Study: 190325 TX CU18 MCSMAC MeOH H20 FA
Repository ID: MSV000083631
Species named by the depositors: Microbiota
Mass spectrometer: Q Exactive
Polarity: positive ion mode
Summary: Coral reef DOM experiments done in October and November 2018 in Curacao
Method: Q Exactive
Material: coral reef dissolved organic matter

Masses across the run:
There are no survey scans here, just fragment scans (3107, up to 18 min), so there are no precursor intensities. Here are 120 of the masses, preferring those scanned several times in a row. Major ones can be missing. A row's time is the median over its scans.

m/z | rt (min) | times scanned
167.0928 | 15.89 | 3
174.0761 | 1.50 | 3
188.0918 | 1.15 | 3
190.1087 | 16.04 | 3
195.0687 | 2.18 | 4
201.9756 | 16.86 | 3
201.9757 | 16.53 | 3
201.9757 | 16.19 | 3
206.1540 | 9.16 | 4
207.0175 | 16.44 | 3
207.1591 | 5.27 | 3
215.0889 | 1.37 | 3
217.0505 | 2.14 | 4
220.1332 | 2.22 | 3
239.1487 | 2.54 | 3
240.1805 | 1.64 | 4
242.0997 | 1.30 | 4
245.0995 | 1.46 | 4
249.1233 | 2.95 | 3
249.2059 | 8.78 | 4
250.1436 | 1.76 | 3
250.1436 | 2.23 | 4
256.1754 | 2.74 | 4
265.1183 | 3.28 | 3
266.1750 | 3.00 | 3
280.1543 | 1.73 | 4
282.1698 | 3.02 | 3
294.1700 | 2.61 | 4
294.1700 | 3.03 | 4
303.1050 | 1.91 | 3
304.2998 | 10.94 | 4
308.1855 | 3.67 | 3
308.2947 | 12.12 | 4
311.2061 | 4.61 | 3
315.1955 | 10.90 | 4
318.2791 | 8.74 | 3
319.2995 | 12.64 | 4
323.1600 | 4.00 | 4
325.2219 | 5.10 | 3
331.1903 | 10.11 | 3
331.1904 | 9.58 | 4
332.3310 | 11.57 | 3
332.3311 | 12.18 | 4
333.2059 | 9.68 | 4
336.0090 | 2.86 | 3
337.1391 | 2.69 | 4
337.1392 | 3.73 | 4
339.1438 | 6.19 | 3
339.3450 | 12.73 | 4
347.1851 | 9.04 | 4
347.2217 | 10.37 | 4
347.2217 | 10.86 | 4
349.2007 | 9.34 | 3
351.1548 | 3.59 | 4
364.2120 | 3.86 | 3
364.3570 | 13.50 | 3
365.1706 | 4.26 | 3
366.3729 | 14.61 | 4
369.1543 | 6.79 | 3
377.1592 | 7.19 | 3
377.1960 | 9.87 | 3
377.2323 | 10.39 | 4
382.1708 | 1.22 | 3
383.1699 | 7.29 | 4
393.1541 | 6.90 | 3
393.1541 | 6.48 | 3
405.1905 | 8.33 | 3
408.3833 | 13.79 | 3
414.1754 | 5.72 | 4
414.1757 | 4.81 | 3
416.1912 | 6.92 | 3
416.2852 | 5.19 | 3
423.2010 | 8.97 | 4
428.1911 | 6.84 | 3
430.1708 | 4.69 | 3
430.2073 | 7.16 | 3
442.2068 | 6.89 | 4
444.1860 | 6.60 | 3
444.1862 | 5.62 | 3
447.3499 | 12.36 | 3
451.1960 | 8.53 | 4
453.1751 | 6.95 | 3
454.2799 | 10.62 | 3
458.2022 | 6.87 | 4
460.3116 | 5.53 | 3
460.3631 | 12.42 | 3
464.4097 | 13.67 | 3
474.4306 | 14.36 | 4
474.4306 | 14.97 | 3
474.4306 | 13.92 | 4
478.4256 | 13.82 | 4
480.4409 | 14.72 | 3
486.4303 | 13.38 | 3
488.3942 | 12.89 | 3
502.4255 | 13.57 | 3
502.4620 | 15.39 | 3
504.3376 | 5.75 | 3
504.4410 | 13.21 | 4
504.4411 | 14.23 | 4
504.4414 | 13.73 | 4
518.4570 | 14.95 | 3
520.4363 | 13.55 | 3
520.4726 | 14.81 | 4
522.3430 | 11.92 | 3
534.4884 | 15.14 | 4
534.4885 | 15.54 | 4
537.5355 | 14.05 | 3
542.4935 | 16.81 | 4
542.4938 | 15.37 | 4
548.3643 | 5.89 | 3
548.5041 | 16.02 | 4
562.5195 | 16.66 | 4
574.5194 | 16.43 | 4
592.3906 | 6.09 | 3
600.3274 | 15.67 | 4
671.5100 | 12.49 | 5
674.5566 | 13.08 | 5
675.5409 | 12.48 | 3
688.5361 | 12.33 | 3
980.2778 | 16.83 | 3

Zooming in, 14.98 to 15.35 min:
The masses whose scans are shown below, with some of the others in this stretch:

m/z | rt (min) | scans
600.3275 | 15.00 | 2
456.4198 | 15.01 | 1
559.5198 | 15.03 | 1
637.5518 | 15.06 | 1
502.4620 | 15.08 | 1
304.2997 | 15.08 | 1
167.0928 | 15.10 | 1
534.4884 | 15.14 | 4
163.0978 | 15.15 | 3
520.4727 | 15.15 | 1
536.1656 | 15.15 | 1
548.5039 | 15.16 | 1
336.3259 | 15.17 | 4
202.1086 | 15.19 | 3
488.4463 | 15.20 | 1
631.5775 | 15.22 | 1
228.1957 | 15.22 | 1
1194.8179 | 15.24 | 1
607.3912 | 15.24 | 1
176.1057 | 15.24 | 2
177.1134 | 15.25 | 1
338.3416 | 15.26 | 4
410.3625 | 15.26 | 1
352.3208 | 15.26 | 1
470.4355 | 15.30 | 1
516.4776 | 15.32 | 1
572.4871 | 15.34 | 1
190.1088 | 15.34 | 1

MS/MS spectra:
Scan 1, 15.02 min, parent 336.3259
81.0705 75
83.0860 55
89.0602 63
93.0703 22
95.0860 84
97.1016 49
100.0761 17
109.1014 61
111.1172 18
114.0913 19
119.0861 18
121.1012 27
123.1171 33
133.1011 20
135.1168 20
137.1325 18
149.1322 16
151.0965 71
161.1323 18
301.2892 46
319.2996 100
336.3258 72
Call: Best ion formula, uncertain: C22H42NO+.

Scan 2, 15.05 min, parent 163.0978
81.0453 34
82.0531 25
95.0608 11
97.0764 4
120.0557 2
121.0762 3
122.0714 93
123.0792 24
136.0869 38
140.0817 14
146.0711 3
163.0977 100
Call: Ion formula C8H11N4+; adduct and structure open.

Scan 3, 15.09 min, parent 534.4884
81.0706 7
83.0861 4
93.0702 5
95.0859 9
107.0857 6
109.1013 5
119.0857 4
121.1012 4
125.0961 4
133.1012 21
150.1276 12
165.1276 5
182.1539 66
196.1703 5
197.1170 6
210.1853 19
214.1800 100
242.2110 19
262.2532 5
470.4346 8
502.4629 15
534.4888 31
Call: Best ion formula, uncertain: C34H64NO3+.

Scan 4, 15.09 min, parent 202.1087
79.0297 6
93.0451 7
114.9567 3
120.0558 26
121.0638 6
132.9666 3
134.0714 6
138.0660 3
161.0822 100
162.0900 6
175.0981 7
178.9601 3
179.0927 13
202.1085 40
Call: Ion formula C10H12N5+; adduct and structure open.

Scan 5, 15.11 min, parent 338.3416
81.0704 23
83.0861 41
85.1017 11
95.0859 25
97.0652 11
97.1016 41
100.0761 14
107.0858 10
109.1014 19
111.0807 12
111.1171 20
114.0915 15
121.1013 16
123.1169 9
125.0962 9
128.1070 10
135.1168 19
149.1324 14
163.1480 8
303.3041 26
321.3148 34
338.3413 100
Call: Ion formula C22H44NO+; adduct and structure open.

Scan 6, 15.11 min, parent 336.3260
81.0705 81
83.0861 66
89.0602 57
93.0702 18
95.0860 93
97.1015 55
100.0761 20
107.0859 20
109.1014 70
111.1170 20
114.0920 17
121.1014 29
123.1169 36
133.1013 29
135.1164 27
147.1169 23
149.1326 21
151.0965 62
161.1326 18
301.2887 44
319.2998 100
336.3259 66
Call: C22H42NO+; most likely C22H41NO as [M+H]+. No structure assigned.

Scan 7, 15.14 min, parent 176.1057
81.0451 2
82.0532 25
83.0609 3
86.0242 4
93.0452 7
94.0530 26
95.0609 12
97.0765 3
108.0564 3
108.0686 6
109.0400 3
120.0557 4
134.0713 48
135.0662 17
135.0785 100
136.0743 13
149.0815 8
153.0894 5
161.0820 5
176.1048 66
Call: By mass alone: 149.0815 C6H13O4+, 134.0713 C7H8N3+.

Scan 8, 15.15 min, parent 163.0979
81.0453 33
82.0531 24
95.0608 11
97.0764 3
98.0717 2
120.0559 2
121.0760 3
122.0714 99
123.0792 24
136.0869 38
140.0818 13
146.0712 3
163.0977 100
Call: Ion formula C8H11N4+; adduct and structure open.

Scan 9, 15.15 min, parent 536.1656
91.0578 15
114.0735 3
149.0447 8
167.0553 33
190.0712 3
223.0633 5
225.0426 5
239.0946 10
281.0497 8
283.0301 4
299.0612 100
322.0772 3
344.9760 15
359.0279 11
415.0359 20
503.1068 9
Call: Likely siloxane background ion.

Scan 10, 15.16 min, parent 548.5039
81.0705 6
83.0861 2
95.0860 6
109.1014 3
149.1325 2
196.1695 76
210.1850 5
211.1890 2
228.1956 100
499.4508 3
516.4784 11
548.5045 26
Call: Precursor loses CH4O to 516.4784. Best ion formula, uncertain: C35H66NO3+. This spectrum alone may not be enough to confirm it.

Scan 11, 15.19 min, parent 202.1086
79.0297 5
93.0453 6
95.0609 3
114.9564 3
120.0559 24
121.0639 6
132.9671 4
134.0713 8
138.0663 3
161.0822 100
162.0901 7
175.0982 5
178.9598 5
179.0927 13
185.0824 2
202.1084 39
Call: Ion formula C10H12N5+; adduct and structure open.

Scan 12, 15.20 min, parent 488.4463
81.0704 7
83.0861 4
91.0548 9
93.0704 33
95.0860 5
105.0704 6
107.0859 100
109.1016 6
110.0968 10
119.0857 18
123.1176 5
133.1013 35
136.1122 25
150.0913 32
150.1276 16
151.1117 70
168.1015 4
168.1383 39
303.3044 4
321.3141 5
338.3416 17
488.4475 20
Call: Ion formula C32H58NO2+; adduct and structure open.

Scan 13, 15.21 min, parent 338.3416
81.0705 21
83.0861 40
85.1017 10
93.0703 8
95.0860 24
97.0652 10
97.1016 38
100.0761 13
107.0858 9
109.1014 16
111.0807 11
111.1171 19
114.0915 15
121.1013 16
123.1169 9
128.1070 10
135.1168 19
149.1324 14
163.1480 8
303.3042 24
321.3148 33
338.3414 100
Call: Ion formula C22H44NO+; adduct and structure open.

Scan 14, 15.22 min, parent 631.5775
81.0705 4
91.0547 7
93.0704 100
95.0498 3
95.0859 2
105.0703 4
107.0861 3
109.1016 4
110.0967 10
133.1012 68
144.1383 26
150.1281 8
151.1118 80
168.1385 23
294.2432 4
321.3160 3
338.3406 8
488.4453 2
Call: By mass alone: 168.1385 C10H18NO+, 151.1118 C10H15O+, 144.1383 C8H18NO+, 133.1012 C10H13+, 93.0704 C7H9+. Tentative formulas, best first: C40H75N2O3+, score 0.66. If right, neutral C40H74N2O3, [M+H]+.

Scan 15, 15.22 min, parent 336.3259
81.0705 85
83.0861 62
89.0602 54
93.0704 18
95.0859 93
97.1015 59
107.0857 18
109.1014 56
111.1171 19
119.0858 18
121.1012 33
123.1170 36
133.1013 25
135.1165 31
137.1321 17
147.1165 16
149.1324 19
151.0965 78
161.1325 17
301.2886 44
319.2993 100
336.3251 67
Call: Precursor loses NH3 to 319.2993, H2O + NH3 to 301.2886. Best ion formula, uncertain: C22H42NO+.

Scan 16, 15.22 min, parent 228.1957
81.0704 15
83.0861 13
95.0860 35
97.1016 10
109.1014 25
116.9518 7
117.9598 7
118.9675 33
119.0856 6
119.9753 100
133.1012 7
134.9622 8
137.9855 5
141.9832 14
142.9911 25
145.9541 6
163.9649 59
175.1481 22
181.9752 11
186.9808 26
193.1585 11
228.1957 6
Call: Precursor loses H2O + NH3 to 193.1585. Best ion formula, uncertain: C13H26NO2+. This spectrum alone may not be enough to confirm it. Much of the strong signal is not assigned to this ion.

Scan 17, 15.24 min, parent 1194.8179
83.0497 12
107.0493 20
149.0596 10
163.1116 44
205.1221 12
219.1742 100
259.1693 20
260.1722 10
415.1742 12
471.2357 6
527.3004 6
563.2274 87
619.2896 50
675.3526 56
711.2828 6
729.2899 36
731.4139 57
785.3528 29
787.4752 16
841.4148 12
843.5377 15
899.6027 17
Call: Likely Antioxidant 1010, CC(C)(C)c1cc(CCC(=O)OCC(COC(=O)CCc2cc(C(C)(C)C)c(O)c(C(C)(C)C)c2)(COC(=O)CCc2cc(C(C)(C)C)c(O)c(C(C)(C)C)c2)COC(=O)CCc2cc(C(C)(C)C)c(O)c(C(C)(C)C)c2)cc(C(C)(C)C)c1O (C73H108O12, [M+NH4]+).
Ranked candidates for C73H108O12 [M+NH4]+: 0.85 Antioxidant 1010, CC(C)(C)c1cc(CCC(=O)OCC(COC(=O)CCc2cc(C(C)(C)C)c(O)c(C(C)(C)C)c2)(COC(=O)CCc2cc(C(C)(C)C)c(O)c(C(C)(C)C)c2)COC(=O)CCc2cc(C(C)(C)C)c(O)c(C(C)(C)C)c2)cc(C(C)(C)C)c1O; 0.15 other

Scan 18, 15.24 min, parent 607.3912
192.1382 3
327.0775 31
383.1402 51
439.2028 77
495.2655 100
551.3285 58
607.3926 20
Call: C38H56O4P+; most likely C38H55O4P as [M+H]+. No structure assigned.

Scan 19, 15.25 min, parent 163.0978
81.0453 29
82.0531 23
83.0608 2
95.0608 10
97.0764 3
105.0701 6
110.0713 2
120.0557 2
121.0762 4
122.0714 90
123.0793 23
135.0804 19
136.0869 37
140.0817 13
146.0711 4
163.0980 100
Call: Ion formula C8H11N4+; adduct and structure open.

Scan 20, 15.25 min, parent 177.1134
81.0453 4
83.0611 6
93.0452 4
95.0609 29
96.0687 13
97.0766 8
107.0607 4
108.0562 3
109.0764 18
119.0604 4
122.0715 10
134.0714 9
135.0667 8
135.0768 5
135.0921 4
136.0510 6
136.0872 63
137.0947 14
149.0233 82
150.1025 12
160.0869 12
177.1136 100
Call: Precursor loses NH3 to 160.0869, HCN to 150.1025, C3H6 to 135.0667. Ion formula C9H13N4+; adduct and structure open.

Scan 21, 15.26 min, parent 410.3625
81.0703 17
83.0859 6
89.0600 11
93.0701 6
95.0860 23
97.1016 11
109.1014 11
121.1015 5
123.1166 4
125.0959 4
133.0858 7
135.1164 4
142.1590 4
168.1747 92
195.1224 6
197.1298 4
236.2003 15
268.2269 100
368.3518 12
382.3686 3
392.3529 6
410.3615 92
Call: Ion formula C25H48NO3+; adduct and structure open.

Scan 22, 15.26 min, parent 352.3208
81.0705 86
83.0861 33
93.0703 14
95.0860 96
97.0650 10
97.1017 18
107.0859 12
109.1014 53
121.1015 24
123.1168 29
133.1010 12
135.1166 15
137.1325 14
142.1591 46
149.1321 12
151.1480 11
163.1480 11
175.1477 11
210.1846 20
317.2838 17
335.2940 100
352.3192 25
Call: Precursor loses NH3 to 335.2940, H2O + NH3 to 317.2838. Ion formula C22H42NO2+; adduct and structure open.

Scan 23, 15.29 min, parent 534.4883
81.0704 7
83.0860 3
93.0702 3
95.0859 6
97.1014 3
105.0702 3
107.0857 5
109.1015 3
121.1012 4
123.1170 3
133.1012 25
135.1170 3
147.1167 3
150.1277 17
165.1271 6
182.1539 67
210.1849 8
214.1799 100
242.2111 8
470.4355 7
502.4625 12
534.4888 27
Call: Precursor loses CH4O to 502.4625. Best ion formula, uncertain: C34H64NO3+.

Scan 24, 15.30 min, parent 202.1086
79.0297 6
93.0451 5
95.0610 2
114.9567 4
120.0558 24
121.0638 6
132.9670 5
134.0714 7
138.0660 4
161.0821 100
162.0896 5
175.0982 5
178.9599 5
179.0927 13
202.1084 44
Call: Ion formula C10H12N5+; adduct and structure open.

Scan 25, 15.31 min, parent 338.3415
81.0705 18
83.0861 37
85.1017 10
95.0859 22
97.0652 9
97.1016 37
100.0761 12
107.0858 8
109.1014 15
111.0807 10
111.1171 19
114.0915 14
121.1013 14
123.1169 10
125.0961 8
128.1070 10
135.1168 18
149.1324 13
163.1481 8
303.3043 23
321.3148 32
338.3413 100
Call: [M+H]+ of FA 22:1 amide, C22H43NO; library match, given at the level the spectrum supports.

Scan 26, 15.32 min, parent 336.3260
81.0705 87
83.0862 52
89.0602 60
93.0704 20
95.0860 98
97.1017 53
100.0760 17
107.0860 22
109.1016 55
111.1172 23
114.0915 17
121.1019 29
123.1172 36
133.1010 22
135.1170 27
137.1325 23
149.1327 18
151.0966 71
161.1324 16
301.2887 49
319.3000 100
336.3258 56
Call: Best ion formula, uncertain: C22H42NO+.

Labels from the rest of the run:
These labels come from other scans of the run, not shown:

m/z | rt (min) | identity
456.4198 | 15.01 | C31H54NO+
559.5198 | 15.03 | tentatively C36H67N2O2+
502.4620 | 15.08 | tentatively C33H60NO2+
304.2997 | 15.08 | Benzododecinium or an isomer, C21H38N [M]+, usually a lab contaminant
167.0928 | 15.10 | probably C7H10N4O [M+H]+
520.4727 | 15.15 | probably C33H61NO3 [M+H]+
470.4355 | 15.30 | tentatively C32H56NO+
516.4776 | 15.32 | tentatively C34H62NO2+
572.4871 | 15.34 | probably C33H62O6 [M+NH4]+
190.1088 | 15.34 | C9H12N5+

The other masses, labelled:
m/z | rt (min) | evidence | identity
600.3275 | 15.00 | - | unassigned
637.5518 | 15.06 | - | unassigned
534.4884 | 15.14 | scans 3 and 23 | tentatively C34H64NO3+
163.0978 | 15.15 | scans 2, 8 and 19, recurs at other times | C8H11N4+ (perhaps background, or a peak's tail)
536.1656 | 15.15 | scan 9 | probably a siloxane background ion
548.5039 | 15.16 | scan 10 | tentatively C35H66NO3+
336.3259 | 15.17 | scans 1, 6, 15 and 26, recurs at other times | probably C22H41NO [M+H]+ (perhaps background, or a peak's tail)
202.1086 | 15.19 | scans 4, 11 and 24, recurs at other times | C10H12N5+ (perhaps background, or a peak's tail)
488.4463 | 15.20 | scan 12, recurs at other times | C32H58NO2+ (perhaps background, or a peak's tail)
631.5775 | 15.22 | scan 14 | unassigned
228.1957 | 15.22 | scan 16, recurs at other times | tentatively C13H26NO2+ (the spectrum may be mixed) (perhaps background, or a peak's tail)
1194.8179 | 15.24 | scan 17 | likely Antioxidant 1010, C73H108O12 [M+NH4]+, usually a lab contaminant
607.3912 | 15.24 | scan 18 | probably C38H55O4P [M+H]+
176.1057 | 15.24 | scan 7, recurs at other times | unassigned (perhaps background, or a peak's tail)
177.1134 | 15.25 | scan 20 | C9H13N4+
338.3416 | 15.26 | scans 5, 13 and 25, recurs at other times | putatively FA 22:1 amide, C22H43NO [M+H]+, usually a lab contaminant (perhaps background, or a peak's tail)
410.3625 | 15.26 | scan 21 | C25H48NO3+
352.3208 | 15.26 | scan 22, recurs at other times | C22H42NO2+ (perhaps background, or a peak's tail)